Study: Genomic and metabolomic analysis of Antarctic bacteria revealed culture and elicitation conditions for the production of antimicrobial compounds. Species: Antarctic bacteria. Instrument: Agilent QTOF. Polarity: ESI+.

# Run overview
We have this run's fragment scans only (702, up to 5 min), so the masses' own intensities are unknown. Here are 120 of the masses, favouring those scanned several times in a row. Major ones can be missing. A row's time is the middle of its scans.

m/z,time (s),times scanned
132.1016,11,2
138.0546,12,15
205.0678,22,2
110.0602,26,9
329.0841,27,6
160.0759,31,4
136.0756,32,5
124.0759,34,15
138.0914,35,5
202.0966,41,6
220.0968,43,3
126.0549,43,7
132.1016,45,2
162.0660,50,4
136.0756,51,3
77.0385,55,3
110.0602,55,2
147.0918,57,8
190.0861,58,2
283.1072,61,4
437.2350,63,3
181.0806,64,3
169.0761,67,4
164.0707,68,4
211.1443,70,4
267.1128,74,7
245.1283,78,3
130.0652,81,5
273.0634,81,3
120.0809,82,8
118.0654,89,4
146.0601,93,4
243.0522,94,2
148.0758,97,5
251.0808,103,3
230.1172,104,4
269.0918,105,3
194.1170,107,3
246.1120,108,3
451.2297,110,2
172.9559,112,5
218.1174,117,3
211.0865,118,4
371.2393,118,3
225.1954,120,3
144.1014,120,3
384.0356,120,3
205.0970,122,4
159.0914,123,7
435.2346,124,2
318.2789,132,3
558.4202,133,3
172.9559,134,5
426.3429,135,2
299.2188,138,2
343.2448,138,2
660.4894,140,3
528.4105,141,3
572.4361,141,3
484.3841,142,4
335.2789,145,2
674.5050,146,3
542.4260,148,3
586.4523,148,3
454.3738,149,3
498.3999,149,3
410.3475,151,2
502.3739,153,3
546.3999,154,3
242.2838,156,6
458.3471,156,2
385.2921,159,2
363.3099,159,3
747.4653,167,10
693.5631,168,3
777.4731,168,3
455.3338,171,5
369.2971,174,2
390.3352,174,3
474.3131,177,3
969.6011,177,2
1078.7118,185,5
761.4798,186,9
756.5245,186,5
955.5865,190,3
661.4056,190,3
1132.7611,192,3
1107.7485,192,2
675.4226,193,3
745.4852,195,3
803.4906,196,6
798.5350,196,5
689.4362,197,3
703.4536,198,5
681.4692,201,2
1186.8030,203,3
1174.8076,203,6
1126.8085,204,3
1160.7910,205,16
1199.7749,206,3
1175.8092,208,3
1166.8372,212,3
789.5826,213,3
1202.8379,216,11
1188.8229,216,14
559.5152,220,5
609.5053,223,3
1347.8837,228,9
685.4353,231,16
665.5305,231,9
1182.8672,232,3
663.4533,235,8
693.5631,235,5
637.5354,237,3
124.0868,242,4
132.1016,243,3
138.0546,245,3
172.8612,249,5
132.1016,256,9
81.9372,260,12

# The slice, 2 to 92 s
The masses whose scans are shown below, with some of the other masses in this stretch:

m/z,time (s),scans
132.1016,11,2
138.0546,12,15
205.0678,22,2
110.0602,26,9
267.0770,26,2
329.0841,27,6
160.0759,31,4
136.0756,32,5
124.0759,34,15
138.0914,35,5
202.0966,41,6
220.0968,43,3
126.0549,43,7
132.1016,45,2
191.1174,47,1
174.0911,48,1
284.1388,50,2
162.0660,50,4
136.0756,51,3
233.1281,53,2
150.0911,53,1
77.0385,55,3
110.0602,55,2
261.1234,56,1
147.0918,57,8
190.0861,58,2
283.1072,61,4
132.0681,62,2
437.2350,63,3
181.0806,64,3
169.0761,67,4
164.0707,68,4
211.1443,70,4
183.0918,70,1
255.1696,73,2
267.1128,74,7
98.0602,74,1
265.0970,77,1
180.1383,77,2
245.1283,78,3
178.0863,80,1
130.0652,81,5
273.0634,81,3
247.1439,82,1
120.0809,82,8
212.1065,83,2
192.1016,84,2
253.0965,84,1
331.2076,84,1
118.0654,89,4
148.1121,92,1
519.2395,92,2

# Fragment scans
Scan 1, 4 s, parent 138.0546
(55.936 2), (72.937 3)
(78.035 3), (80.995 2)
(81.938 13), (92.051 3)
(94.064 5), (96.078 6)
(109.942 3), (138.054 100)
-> Best ion formula, uncertain: C7H8NO2+.

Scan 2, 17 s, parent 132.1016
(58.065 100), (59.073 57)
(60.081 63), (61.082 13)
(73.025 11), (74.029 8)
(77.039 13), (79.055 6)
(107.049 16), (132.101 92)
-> Likely formula C6H13NO2 ([M+H]+, ion C6H14NO2+). Estimated probability 0.89.
Assigned peaks:
132.101 C6H14NO2+ precursor
79.055 C6H7+ (2 H2O + NH3 lost)
60.081 C3H10N+ (C3H4O2 lost)
58.065 C3H8N+ (C3H6O2 lost)
Structure candidates for C6H13NO2 [M+H]+, most likely first:
Beta-alanine betaine, C[N+](C)(C)CCC(=O)[O-], p=0.55
something else, p=0.45

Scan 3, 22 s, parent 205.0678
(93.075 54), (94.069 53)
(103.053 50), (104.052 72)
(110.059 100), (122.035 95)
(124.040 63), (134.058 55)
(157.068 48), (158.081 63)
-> Best ion formula, uncertain: C6H14NaO6+. This spectrum alone may not be enough to confirm it. Some main peaks are unassigned, so the spectrum may be mixed.

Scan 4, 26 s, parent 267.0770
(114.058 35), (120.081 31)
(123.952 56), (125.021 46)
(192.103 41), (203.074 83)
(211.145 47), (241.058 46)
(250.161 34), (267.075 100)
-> Best ion formula, uncertain: C10H16N2NaO3S+. A better scan would help confirm this.

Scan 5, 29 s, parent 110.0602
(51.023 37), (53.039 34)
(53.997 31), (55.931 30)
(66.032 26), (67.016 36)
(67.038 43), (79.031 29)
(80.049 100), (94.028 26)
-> Likely formula C6H7NO ([M+H]+, ion C6H8NO+). Estimated probability 0.94. Class: Pyridines and derivatives.
Assigned peaks:
94.028 C5H4NO+ (CH4 lost)
80.049 C5H6N+ (CH2O lost)
66.032 C4H4N+ (C2H4O lost)
53.997 C2NO+ (C4H8 lost)
53.039 C4H5+ (C2H3NO lost)
51.023 C4H3+ (C2H5NO lost)
Structure candidates for C6H7NO [M+H]+, most likely first:
6-Methyl-3-hydroxypyridine, Cc1ccc(O)cn1, p=0.17
something else, p=0.83

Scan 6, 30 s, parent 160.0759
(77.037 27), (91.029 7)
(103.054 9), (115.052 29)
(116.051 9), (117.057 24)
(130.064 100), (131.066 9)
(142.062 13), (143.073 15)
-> Tentatively quinolin-4-ylmethanol, OCc1ccnc2ccccc12 (C10H9NO, [M+H]+). Estimated probability 0.67.
Assigned peaks:
130.064 C9H8N+ (CH2O lost)
116.051 C8H6N+ (C2H4O lost)
115.052 C9H7+ (CH3NO lost)
103.054 C8H7+ (C2H3NO lost)
77.037 C6H5+ (C4H5NO lost)
Structure candidates for C10H9NO [M+H]+, most likely first:
quinolin-4-ylmethanol, OCc1ccnc2ccccc12, p=0.67
something else, p=0.33

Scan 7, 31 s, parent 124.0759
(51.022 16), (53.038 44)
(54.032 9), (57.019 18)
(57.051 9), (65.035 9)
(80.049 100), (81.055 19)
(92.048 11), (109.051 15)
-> Likely formula C7H9NO ([M+H]+, ion C7H10NO+). Estimated probability 0.90.
Assigned peaks:
92.048 C6H6N+ (CH4O lost)
80.049 C5H6N+ (C2H4O lost)
54.032 C3H4N+ (C4H6O lost)
53.038 C4H5+ (C3H5NO lost)
51.022 C4H3+ (C3H7NO lost)
Structure candidates for C7H9NO [M+H]+, most likely first:
4-Methoxyaniline, COc1ccc(N)cc1, p=0.10
5-Amino-2-methylphenol, Cc1ccc(N)cc1O, p=0.05
4-hydroxy-6-methylaniline, Cc1cc(O)ccc1N, p=0.04
something else, p=0.81

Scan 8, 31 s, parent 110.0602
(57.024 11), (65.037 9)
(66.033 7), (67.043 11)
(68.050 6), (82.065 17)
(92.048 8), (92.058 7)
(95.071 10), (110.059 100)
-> Likely formula C6H7NO ([M+H]+, ion C6H8NO+). Estimated probability 0.94.
Assigned peaks:
110.059 C6H8NO+ precursor
92.048 C6H6N+ (H2O lost)
82.065 C5H8N+ (CO lost)
68.050 C4H6N+ (C2H2O lost)
66.033 C4H4N+ (C2H4O lost)
65.037 C5H5+ (CH3NO lost)
Structure candidates for C6H7NO [M+H]+, most likely first:
6-Methyl-3-hydroxypyridine, Cc1ccc(O)cn1, p=0.08
3-Hydroxy-2-methylpyridine, Cc1ncccc1O, p=0.04
something else, p=0.88

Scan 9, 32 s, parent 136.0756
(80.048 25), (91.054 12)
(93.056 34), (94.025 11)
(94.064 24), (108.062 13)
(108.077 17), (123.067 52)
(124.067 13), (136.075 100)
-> The ion is C8H10NO+. Estimated probability 1.00.
Assigned peaks:
136.075 C8H10NO+ precursor
94.064 C6H8N+ (C2H2O lost)
91.054 C7H7+ (CH3NO lost)
80.048 C5H6N+ (C3H4O lost)

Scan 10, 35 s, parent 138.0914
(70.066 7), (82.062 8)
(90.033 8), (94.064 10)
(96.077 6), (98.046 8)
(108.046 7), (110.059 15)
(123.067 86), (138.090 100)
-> Likely formula C8H11NO ([M+H]+, ion C8H12NO+). Estimated probability 0.90.
Assigned peaks:
138.090 C8H12NO+ precursor
110.059 C6H8NO+ (C2H4 lost)
94.064 C6H8N+ (C2H4O lost)
90.033 C6H4N+
70.066 C4H8N+ (C4H4O lost)
Structure candidates for C8H11NO [M+H]+, most likely first:
2-Ethyl-3-hydroxy-6-methylpyridine, CCc1nc(C)ccc1O, p=0.19
2-Methoxy-5-methylaniline, COc1ccc(C)cc1N, p=0.07
4-Dimethylaminophenol, CN(C)c1ccc(O)cc1, p=0.05
something else, p=0.69

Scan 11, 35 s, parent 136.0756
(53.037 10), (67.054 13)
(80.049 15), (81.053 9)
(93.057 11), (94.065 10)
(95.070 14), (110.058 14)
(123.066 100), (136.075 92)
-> The ion is C8H10NO+. Estimated probability 0.98.
Assigned peaks:
136.075 C8H10NO+ precursor
110.058 C6H8NO+ (C2H2 lost)
94.065 C6H8N+ (C2H2O lost)
80.049 C5H6N+ (C3H4O lost)
67.054 C5H7+ (C3H3NO lost)
53.037 C4H5+ (C4H5NO lost)

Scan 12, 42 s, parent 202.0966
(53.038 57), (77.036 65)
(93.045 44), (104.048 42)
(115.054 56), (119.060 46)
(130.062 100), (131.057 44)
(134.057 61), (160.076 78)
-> No confident formula. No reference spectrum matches.

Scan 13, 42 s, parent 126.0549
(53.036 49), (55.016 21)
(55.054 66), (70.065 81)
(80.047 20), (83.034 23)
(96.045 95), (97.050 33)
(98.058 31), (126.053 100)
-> The ion is C6H8NO2+. A better scan would help confirm this. Estimated probability 0.94.
Assigned peaks:
126.053 C6H8NO2+ precursor
98.058 C5H8NO+ (CO lost)
96.045 C5H6NO+ (CH2O lost)
70.065 C4H8N+ (C2O2 lost)
55.054 C4H7+ (C2HNO2 lost)

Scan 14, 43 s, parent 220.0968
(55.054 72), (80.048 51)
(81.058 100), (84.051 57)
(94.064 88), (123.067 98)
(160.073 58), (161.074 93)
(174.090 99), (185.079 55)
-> Best ion formula, uncertain: C12H14NO3+. Estimated probability 0.86.
Assigned peaks:
174.090 C11H12NO+ (CH2O2 lost)
94.064 C6H8N+
80.048 C5H6N+
55.054 C4H7+

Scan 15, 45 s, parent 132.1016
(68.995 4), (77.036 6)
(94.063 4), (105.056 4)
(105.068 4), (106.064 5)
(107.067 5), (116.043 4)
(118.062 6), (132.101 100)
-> Best ion formula, uncertain: C6H14NO2+.

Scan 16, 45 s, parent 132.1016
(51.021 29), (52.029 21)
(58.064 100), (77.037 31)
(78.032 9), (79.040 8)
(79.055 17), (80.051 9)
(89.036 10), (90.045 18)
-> The ion is C6H14NO2+. Estimated probability 0.99.
Assigned peaks:
80.051 C5H6N+
79.055 C6H7+ (2 H2O + NH3 lost)
58.064 C3H8N+ (C3H6O2 lost)

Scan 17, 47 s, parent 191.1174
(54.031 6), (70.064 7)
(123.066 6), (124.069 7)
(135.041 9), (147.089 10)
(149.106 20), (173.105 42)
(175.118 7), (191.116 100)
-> Likely formula C11H14N2O ([M+H]+, ion C11H15N2O+). Estimated probability 0.74.
Assigned peaks:
191.116 C11H15N2O+ precursor
173.105 C11H13N2+ (H2O lost)
149.106 C9H13N2+ (C2H2O lost)
70.064 C4H8N+

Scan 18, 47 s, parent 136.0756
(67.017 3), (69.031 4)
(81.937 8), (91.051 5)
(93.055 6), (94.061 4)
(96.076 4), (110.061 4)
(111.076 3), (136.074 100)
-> Best ion formula, uncertain: C8H10NO+.

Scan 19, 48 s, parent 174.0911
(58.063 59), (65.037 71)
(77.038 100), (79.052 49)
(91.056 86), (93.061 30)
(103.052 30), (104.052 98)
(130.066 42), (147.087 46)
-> Appears at about the same time as scan 17, and together they fit one molecule, C11H14N2O, as [M+H]+ there and [M+H-NH3]+ here. The ion is then C11H12NO+.

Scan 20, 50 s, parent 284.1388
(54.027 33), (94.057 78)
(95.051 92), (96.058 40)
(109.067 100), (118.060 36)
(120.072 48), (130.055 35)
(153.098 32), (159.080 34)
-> No confident formula. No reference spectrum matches.

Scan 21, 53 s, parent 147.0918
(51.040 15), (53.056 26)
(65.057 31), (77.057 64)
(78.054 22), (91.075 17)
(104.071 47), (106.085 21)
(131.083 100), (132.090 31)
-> Best ion formula, uncertain: C9H11N2+. A better scan would help confirm this. Some main peaks are unassigned, so the spectrum may be mixed.

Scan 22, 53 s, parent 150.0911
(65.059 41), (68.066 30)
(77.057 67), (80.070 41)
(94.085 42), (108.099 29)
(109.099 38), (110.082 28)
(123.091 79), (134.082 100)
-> No confident formula. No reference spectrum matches.

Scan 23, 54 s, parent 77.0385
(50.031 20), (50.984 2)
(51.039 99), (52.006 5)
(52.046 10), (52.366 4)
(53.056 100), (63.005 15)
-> The ion is C6H5+. This ion alone may not settle the call. Some main peaks are unassigned, so the spectrum may be mixed.

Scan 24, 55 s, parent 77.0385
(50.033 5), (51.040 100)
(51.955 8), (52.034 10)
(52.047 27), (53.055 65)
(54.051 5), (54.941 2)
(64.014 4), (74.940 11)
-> The ion is C6H5+. This ion alone may not settle the call. Some main peaks are unassigned, so the spectrum may be mixed.

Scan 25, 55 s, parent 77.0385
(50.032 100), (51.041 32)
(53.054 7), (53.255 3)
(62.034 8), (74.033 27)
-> The ion is C6H5+. This ion alone may not settle the call. Some main peaks are unassigned, so the spectrum may be mixed.

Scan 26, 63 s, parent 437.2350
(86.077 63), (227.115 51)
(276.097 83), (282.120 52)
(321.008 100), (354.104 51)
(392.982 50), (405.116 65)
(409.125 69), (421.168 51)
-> The ion is C18H38NaO10+. This ion alone may not settle the call.

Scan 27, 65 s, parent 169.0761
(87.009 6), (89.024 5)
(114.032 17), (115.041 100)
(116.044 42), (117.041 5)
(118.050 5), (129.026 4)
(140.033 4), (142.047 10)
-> Likely formula C11H8N2 ([M+H]+, ion C11H9N2+). Estimated probability 0.95.
Structure candidates for C11H8N2 [M+H]+, most likely first:
Norharman, c1ccc2c(c1)[nH]c1cnccc12, p=0.37
5-Carboline, c1ccc2c(c1)[nH]c1ccncc12, p=0.05
Carboline, c1ccc2c(c1)[nH]c1ncccc12, p=0.04
N#CC1C2=CC=NC2=CC2=CCC21, p=0.03
something else, p=0.51

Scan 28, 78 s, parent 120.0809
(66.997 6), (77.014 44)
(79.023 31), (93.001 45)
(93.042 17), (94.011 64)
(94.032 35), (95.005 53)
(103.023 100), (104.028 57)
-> Best ion formula, uncertain: C8H10N+. A better scan would help confirm this.

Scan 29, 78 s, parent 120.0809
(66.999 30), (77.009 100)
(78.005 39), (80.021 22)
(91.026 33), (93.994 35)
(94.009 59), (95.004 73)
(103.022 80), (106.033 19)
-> Best ion formula, uncertain: C8H10N+. A better scan would help confirm this. Some main peaks are unassigned, so the spectrum may be mixed.

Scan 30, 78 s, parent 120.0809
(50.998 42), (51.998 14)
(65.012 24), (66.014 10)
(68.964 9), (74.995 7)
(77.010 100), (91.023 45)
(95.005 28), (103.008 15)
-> Best ion formula, uncertain: C8H10N+. A better scan would help confirm this. Some main peaks are unassigned, so the spectrum may be mixed.

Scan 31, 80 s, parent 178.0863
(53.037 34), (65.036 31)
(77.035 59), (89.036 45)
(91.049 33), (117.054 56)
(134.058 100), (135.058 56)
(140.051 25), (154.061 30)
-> Likely formula C10H11NO2 ([M+H]+, ion C10H12NO2+). Some main peaks are unassigned, so the spectrum may be mixed.

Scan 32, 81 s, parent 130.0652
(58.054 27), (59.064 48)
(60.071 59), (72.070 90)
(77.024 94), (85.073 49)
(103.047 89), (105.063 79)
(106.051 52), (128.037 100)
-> The ion is C9H8N+. A better scan would help confirm this.

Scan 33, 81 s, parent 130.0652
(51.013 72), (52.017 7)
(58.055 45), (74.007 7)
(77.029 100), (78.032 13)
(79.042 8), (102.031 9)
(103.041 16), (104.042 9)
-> The ion is C9H8N+. A better scan would help confirm this. Some main peaks are unassigned, so the spectrum may be mixed.

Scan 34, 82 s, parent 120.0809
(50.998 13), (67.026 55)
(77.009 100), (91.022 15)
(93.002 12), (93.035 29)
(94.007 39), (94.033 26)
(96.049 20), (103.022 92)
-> Best ion formula, uncertain: C8H10N+.

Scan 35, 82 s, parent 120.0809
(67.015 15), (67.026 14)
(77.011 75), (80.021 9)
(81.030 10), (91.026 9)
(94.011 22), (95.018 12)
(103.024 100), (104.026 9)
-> Best ion formula, uncertain: C8H10N+. A better scan would help confirm this. Some main peaks are unassigned, so the spectrum may be mixed.

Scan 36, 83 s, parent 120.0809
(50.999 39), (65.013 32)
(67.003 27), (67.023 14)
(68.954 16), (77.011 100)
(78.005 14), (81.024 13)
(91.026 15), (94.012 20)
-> Best ion formula, uncertain: C8H10N+. A better scan would help confirm this. Some main peaks are unassigned, so the spectrum may be mixed.

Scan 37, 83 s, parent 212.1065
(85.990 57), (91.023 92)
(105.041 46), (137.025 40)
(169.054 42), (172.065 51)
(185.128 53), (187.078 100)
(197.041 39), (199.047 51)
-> Best ion formula, uncertain: C14H14NO+. This ion alone may not settle the call.

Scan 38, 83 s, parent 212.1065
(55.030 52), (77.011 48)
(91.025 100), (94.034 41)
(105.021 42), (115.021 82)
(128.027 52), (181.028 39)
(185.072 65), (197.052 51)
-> Best ion formula, uncertain: C14H14NO+. This ion alone may not settle the call. Some main peaks are unassigned, so the spectrum may be mixed.

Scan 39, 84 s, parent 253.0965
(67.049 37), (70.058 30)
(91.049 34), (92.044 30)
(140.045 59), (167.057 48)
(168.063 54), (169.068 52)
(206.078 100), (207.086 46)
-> Best ion formula, uncertain: C15H13N2O2+. This ion alone may not settle the call. Some main peaks are unassigned, so the spectrum may be mixed.

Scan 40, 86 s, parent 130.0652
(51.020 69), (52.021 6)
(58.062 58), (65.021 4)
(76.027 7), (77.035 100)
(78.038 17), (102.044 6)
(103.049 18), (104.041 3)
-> The ion is C9H8N+. A better scan would help confirm this. Some main peaks are unassigned, so the spectrum may be mixed.

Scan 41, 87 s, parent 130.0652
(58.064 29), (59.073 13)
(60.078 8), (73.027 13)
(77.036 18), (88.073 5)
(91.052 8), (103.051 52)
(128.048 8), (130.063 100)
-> Small ions: 58.064 C3H8N+. No confident formula. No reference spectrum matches.

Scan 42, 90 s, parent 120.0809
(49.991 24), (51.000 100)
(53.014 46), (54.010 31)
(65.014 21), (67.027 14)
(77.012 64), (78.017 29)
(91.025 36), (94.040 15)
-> Best ion formula, uncertain: C8H10N+. A better scan would help confirm this. Some main peaks are unassigned, so the spectrum may be mixed.

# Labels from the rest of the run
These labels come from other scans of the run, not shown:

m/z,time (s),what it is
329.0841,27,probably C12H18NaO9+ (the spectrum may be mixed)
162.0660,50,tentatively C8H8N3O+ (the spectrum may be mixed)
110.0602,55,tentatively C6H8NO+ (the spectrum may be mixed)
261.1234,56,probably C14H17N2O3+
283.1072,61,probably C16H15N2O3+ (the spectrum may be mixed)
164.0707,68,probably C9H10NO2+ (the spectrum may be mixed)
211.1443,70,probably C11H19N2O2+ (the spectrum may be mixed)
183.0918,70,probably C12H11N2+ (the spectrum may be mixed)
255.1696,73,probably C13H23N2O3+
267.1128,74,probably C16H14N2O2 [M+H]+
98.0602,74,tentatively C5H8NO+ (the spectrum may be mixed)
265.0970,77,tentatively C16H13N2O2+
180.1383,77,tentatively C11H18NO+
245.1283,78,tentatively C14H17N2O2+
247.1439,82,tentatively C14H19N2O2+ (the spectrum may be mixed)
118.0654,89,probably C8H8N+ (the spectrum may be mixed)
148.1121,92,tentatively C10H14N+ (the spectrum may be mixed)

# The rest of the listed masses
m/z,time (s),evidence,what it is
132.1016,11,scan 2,probably C6H13NO2 [M+H]+
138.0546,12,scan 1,tentatively C7H8NO2+
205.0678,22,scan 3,tentatively C6H14NaO6+ (the spectrum may be mixed)
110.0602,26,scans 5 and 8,probably C6H7NO [M+H]+
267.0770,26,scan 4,tentatively C10H16N2NaO3S+
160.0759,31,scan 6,"tentatively quinolin-4-ylmethanol, C10H9NO [M+H]+"
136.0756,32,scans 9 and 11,C8H10NO+
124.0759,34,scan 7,probably C7H9NO [M+H]+
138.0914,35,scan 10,probably C8H11NO [M+H]+
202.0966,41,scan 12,unknown
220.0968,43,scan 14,tentatively C12H14NO3+
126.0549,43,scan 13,probably C6H8NO2+
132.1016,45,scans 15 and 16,tentatively C6H14NO2+
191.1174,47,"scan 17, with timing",probably [M+NH4]+ of the molecule that gives 174.0911 (C11H11NO)
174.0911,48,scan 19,probably C11H11NO [M+H]+ (the spectrum may be mixed)
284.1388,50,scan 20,unknown
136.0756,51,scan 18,tentatively C8H10NO+
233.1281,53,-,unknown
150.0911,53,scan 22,unknown
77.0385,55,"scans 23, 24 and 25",probably C6H5+ (the spectrum may be mixed)
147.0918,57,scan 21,tentatively C9H11N2+ (the spectrum may be mixed)
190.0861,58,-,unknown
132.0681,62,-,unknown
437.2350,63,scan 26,probably C18H38NaO10+
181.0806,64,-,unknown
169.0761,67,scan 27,probably C11H8N2 [M+H]+
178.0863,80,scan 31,probably C10H11NO2 [M+H]+ (the spectrum may be mixed)
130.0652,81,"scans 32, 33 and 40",probably C9H8N+
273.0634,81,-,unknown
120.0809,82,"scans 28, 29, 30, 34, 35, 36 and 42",tentatively C8H10N+
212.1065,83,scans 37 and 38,tentatively C14H14NO+
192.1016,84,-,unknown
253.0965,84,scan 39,tentatively C15H13N2O2+ (the spectrum may be mixed)
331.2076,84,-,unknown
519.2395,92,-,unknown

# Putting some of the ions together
- At 48 s, 2 masses probably come from one molecule, C11H11NO: 174.0911 [M+H]+ and 191.1174 [M+NH4]+.